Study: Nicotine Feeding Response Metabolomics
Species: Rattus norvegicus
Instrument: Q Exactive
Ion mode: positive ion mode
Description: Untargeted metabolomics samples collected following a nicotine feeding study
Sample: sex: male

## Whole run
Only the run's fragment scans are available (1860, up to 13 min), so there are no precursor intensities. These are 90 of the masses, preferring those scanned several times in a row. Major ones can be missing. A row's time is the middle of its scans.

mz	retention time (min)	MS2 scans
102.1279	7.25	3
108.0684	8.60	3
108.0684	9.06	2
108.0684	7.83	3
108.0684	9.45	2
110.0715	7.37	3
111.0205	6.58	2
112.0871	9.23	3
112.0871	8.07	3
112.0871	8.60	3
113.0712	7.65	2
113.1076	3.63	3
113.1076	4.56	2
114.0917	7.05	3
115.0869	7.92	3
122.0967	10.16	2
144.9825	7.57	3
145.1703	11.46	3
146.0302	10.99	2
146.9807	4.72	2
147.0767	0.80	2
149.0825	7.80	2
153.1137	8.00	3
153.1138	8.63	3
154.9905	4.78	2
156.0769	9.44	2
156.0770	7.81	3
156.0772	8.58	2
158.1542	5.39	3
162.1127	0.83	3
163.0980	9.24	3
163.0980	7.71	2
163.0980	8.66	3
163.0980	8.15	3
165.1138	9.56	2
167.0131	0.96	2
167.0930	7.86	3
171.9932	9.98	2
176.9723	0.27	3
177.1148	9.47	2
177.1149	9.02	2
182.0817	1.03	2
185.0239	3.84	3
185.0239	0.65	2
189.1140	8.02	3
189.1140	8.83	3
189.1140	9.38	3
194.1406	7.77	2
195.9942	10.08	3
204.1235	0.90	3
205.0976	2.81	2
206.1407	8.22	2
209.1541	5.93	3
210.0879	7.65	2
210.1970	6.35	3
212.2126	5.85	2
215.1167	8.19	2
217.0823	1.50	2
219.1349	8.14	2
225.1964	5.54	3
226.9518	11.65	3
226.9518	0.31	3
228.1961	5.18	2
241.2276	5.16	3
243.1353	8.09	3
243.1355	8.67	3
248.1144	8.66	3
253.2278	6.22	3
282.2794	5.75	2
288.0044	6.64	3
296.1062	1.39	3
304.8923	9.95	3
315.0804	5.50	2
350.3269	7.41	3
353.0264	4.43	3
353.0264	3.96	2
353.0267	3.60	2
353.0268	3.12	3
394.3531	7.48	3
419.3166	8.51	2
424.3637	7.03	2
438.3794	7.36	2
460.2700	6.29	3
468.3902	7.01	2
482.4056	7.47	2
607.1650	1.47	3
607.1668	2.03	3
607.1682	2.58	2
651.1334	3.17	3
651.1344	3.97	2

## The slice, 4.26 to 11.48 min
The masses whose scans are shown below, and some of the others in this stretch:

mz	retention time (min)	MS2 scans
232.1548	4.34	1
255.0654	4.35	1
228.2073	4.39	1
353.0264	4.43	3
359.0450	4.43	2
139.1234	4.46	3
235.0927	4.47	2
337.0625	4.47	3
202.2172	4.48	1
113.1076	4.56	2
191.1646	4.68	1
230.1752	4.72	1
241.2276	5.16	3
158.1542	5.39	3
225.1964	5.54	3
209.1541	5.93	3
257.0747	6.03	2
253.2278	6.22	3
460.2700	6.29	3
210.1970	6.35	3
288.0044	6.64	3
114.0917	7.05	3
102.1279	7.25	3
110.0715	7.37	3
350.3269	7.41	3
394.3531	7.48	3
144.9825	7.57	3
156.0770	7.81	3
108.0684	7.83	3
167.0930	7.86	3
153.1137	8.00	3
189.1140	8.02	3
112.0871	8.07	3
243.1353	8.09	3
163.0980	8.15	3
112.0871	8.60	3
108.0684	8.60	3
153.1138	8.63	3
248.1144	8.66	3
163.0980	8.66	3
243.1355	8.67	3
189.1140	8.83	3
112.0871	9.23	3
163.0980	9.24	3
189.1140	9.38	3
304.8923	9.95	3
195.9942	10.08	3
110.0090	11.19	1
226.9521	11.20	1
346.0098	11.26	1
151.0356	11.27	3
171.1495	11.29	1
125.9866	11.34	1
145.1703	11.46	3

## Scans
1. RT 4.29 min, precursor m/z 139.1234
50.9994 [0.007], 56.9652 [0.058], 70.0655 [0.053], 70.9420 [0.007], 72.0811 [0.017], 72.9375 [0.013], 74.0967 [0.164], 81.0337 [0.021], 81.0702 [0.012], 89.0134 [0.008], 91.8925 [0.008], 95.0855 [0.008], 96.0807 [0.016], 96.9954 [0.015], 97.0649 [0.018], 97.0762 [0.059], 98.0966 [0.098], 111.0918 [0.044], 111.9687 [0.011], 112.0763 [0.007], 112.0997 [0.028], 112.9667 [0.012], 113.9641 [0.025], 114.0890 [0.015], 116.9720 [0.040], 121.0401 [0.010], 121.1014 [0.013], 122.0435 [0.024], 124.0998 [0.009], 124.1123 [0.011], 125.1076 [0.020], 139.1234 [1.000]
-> Ion formula probably C8H15N2+. The call may need more than this one scan. Estimated probability 0.73.
Assigned peaks: m/z 70.0655 C4H8N+ (loss of C4H7N); m/z 72.0811 C4H10N+ (loss of C4H5N); m/z 74.0967 C4H12N+ (loss of C4H3N); m/z 81.0702 C6H9+ (loss of C2H6N2); m/z 95.0855 C7H11+ (loss of CH4N2); m/z 96.0807 C6H10N+ (loss of C2H5N); m/z 97.0762 C5H9N2+ (loss of C3H6); m/z 98.0966 C6H12N+ (loss of C2H3N); m/z 111.0918 C6H11N2+ (loss of C2H4); m/z 125.1076 C7H13N2+ (loss of CH2); m/z 139.1234 C8H15N2+ (precursor)

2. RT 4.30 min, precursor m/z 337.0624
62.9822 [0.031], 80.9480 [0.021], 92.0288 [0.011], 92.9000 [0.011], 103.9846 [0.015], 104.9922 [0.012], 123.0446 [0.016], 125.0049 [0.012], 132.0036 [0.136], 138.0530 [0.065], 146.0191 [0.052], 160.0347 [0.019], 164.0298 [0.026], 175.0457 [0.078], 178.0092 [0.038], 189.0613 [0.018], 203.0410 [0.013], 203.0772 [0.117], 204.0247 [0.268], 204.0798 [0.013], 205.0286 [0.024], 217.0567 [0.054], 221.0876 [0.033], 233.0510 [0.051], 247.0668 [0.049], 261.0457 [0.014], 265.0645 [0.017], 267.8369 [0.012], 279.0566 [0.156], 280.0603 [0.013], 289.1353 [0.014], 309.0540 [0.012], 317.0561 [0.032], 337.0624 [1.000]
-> Mass differences fit HF to 317.0561. Low-mass fragments fit 123.0446 C7H7O2+.

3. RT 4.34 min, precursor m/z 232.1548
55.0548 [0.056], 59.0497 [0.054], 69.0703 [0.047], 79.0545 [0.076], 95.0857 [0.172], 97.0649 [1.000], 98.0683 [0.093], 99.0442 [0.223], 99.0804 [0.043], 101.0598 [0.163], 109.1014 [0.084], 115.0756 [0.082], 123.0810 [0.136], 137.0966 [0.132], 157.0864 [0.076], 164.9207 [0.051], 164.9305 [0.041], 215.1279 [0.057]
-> Composition C11H22NO4+; not identified further. Estimated probability 1.00.
Assigned peaks: m/z 55.0548 C4H7+; m/z 59.0497 C3H7O+; m/z 69.0703 C5H9+; m/z 79.0545 C6H7+; m/z 95.0857 C7H11+; m/z 97.0649 C6H9O+; m/z 99.0442 C5H7O2+; m/z 99.0804 C6H11O+; m/z 101.0598 C5H9O2+; m/z 109.1014 C8H13+; m/z 115.0756 C6H11O2+; m/z 123.0810 C8H11O+; m/z 137.0966 C9H13O+; m/z 157.0864 C8H13O3+ (loss of C3H9NO); m/z 215.1279 C11H19O4+ (loss of NH3)

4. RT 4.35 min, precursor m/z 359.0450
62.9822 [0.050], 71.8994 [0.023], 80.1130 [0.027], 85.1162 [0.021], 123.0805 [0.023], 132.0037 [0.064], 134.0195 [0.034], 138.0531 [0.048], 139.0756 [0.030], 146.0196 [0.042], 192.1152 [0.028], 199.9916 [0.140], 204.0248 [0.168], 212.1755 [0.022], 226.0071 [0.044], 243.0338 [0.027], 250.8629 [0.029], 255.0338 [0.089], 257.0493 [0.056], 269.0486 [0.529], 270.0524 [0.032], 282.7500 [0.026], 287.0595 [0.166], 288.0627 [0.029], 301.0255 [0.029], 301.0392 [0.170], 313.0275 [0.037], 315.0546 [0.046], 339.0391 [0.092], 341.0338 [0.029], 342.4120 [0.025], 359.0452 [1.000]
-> Formula candidates: C15H11N4O5S+ 0.64. The first would be C15H10N4O5S as [M+H]+. If C15H11N4O5S+: fragments: 341.0338 C15H9N4O4S+, 315.0546 C14H11N4O3S+, 301.0392 C13H9N4O3S+, 287.0595 C13H11N4O2S+, 269.0486 C13H9N4OS+, 257.0493 C12H9N4OS+, 243.0338 C11H7N4OS+, 146.0196 C3H4N3O4+.

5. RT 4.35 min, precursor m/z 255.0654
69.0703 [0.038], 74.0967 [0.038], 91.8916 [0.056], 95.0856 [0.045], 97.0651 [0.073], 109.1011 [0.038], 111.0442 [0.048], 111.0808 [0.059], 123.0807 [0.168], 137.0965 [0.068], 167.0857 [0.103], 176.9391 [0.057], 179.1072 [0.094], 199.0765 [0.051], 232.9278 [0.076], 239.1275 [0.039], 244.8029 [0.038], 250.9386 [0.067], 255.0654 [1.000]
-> Composition C15H11O4+; not identified further.

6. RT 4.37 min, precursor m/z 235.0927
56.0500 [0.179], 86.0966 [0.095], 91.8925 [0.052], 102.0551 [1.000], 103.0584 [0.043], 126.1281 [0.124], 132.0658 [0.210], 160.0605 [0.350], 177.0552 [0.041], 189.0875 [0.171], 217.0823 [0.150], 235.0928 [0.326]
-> [M+H]+ of C8H14N2O6; best candidate, uncertain: Ethylenediaminetriacetic acid, O=C(O)CNCCN(CC(=O)O)CC(=O)O. Estimated probability 0.69. Class: Carboxylic acids and derivatives.
Assigned peaks: m/z 56.0500 C3H6N+; m/z 86.0966 C5H12N+; m/z 102.0551 C4H8NO2+; m/z 132.0658 C5H10NO3+; m/z 160.0605 C6H10NO4+ (loss of C2H5NO2); m/z 189.0875 C7H13N2O4+ (loss of CH2O2); m/z 217.0823 C8H13N2O5+ (loss of H2O); m/z 235.0928 C8H15N2O6+ (precursor)
Possible structures for C8H14N2O6 [M+H]+ (probability): 0.69 Ethylenediaminetriacetic acid, O=C(O)CNCCN(CC(=O)O)CC(=O)O; 0.31 other

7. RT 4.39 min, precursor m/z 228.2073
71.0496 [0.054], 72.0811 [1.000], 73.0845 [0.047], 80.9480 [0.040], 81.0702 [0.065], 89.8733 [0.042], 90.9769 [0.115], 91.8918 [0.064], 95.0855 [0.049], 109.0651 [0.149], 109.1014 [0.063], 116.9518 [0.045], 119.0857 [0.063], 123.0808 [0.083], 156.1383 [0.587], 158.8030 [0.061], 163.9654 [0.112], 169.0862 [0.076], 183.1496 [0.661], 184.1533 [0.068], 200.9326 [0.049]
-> Composition C12H26N3O+; not identified further. Estimated probability 0.92.
Assigned peaks: m/z 71.0496 C4H7O+; m/z 72.0811 C4H10N+; m/z 81.0702 C6H9+; m/z 95.0855 C7H11+; m/z 109.0651 C7H9O+; m/z 109.1014 C8H13+; m/z 119.0857 C9H11+; m/z 123.0808 C8H11O+; m/z 156.1383 C9H18NO+ (loss of C3H8N2); m/z 183.1496 C10H19N2O+ (loss of C2H7N)

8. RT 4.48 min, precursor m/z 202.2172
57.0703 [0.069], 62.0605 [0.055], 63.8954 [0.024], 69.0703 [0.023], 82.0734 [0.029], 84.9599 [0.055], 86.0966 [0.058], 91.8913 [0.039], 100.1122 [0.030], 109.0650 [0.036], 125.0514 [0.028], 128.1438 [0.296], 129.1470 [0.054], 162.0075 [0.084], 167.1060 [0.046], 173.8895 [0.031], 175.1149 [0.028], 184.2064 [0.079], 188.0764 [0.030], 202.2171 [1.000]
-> Composition C12H28NO+; not identified further. This scan alone may not settle the call. Estimated probability 0.96.
Assigned peaks: m/z 57.0703 C4H9+; m/z 62.0605 C2H8NO+; m/z 69.0703 C5H9+; m/z 86.0966 C5H12N+; m/z 100.1122 C6H14N+; m/z 128.1438 C8H18N+ (loss of C4H10O); m/z 184.2064 C12H26N+ (loss of H2O); m/z 202.2171 C12H28NO+ (precursor)

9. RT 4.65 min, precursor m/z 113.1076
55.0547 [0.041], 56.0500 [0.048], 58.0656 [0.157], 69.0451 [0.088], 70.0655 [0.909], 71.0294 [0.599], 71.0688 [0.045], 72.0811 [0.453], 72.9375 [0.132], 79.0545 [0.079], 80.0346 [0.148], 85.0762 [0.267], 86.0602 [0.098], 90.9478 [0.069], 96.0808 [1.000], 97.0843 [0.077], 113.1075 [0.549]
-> Composition C6H13N2+; not identified further. Estimated probability 1.00.
Assigned peaks: m/z 55.0547 C4H7+ (loss of C2H6N2); m/z 56.0500 C3H6N+ (loss of C3H7N); m/z 58.0656 C3H8N+ (loss of C3H5N); m/z 69.0451 C3H5N2+ (loss of C3H8); m/z 70.0655 C4H8N+ (loss of C2H5N); m/z 72.0811 C4H10N+ (loss of C2H3N); m/z 85.0762 C4H9N2+ (loss of C2H4); m/z 96.0808 C6H10N+ (loss of NH3); m/z 113.1075 C6H13N2+ (precursor)

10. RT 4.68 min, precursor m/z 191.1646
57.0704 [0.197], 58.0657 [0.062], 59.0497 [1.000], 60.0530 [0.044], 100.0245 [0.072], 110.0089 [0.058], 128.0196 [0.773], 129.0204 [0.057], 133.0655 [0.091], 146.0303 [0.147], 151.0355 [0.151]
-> C10H23O3+; most likely C10H22O3 as [M+H]+. No structure assigned. Estimated probability 0.92. Class: Organooxygen compounds.
Assigned peaks: m/z 57.0704 C4H9+; m/z 59.0497 C3H7O+
Possible structures for C10H22O3 [M+H]+ (probability): 0.27 1-(1-butoxypropan-2-yloxy)propan-2-ol, CCCCOCC(C)OCC(C)O; 0.05 2-(2-butoxypropoxy)propan-1-ol, CCCCOC(C)COC(C)CO; 0.03 3-(3-butoxypropoxy)propan-1-ol, CCCCOCCCOCCCO (in silico); 0.03 1-(2-butoxypropoxy)propan-2-ol, CCCCOC(C)COCC(C)O; 0.62 other

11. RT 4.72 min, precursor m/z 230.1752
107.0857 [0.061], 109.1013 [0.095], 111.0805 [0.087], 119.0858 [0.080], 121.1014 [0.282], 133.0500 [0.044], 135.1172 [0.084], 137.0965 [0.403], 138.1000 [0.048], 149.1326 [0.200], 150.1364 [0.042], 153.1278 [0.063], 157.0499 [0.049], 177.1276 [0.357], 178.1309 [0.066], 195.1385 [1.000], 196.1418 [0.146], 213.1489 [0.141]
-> C12H24NO3+; most likely C12H20O3 as [M+NH4]+. No structure assigned. Estimated probability 0.95. Class: Lactones.
Assigned peaks: m/z 107.0857 C8H11+; m/z 109.1013 C8H13+; m/z 111.0805 C7H11O+; m/z 119.0858 C9H11+; m/z 121.1014 C9H13+; m/z 135.1172 C10H15+; m/z 137.0965 C9H13O+; m/z 149.1326 C11H17+; m/z 153.1278 C10H17O+ (loss of C2H7NO2); m/z 177.1276 C12H17O+ (loss of 2 H2O + NH3); m/z 195.1385 C12H19O2+ (loss of H2O + NH3); m/z 213.1489 C12H21O3+ (loss of NH3)

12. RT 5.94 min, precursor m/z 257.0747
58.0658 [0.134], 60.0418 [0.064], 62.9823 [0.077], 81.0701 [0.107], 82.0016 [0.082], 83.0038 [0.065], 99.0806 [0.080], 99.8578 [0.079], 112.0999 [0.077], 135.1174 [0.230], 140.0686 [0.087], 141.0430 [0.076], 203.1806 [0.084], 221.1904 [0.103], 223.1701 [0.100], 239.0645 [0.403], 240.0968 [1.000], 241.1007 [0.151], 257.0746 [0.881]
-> Composition C8H14N2NaO6+; not identified further. This ion alone may not settle the call.

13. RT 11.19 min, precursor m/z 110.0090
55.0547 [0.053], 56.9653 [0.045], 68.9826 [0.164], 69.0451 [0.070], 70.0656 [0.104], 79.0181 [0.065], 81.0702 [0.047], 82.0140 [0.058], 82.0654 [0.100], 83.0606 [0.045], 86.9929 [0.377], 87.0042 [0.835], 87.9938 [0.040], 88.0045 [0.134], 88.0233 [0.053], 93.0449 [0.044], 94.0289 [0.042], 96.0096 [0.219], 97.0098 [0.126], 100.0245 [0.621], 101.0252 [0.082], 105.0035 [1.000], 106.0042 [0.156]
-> Reads as magnesium adduct ion (MgC3H4NO2+). Estimated probability 0.88.

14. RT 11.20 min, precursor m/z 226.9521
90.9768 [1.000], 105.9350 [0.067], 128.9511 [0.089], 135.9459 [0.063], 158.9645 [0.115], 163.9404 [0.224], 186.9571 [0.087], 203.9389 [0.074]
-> Reads as salt cluster ion. Estimated probability 0.80.

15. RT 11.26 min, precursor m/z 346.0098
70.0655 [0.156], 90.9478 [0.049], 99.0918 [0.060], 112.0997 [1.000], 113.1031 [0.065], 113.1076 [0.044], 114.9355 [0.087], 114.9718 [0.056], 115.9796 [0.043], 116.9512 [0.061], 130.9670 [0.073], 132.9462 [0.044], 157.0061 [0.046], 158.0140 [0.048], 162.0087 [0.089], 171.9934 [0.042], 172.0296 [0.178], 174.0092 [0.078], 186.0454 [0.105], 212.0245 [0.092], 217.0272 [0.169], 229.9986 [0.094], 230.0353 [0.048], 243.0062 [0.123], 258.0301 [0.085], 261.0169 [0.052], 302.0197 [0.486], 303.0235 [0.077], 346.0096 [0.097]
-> Mass differences fit CO2 to 302.0197. Low-mass fragments fit 99.0918 C5H11N2+, 70.0655 C4H8N+.

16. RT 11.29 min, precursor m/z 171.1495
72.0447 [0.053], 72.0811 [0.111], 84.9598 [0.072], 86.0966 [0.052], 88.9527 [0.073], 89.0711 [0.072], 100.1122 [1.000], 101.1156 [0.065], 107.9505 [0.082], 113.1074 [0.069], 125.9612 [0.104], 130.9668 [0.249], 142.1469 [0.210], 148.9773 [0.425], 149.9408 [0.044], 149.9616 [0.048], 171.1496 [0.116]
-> C9H19N2O+; most likely C9H18N2O as [M+H]+. No structure assigned. Estimated probability 0.81.
Assigned peaks: m/z 72.0447 C3H6NO+ (loss of C6H13N); m/z 72.0811 C4H10N+ (loss of C5H9NO); m/z 86.0966 C5H12N+ (loss of C4H7NO); m/z 89.0711 C3H9N2O+ (loss of C6H10); m/z 100.1122 C6H14N+ (loss of C3H5NO); m/z 113.1074 C6H13N2+ (loss of C3H6O); m/z 171.1496 C9H19N2O+ (precursor)

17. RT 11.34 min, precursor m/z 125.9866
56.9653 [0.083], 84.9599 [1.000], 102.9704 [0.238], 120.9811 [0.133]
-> Reads as calcium adduct ion (CaC3H4NO2+). Estimated probability 0.65.

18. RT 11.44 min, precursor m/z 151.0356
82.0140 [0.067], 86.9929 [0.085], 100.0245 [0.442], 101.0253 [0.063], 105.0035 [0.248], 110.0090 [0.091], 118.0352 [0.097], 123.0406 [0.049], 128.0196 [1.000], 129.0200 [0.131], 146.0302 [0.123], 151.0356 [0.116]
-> Reads as magnesium adduct ion (MgC5H7N2O2+). Estimated probability 0.79.

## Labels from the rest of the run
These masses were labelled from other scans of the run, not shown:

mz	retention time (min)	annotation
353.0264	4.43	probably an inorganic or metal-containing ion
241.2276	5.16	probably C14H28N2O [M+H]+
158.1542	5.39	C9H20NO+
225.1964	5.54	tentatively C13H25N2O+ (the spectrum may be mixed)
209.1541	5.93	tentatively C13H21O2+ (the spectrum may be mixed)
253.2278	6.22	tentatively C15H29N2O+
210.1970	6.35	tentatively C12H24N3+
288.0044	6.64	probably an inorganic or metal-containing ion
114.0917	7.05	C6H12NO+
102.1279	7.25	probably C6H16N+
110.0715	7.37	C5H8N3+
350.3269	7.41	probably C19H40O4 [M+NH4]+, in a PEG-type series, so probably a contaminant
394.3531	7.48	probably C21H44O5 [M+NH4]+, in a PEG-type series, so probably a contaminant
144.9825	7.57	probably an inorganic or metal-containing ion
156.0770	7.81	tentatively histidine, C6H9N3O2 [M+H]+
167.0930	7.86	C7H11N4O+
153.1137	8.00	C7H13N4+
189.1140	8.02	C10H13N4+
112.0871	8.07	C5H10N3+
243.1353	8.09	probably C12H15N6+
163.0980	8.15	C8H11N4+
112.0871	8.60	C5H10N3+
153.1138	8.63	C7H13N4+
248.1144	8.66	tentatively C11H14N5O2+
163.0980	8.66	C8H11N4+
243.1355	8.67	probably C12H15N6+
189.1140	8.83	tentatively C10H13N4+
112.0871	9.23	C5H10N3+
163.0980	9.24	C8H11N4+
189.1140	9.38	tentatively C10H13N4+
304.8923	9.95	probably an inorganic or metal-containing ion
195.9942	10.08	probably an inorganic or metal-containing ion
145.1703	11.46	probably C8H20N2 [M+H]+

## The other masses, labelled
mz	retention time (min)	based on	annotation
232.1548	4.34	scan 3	C11H22NO4+
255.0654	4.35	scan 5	probably C15H11O4+
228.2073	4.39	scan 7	C12H26N3O+
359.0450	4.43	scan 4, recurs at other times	no label (perhaps background, or a peak's tail)
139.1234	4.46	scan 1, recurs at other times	tentatively C8H15N2+ (perhaps background, or a peak's tail)
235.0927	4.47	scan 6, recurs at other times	tentatively Ethylenediaminetriacetic acid, C8H14N2O6 [M+H]+ (perhaps background, or a peak's tail)
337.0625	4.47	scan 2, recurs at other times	no label (perhaps background, or a peak's tail)
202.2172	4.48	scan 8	probably C12H28NO+
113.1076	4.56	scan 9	C6H13N2+
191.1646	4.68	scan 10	probably C10H22O3 [M+H]+
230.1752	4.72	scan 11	probably C12H20O3 [M+NH4]+
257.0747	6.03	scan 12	probably C8H14N2NaO6+
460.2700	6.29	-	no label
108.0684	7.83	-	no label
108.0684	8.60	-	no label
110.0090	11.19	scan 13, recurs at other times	probably a magnesium adduct ion (perhaps background, or a peak's tail)
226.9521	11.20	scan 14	probably a salt cluster ion
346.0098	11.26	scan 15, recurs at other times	no label (perhaps background, or a peak's tail)
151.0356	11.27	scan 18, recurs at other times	probably a magnesium adduct ion (perhaps background, or a peak's tail)
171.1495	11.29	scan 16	probably C9H18N2O [M+H]+
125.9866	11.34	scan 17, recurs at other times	probably a calcium adduct ion (perhaps background, or a peak's tail)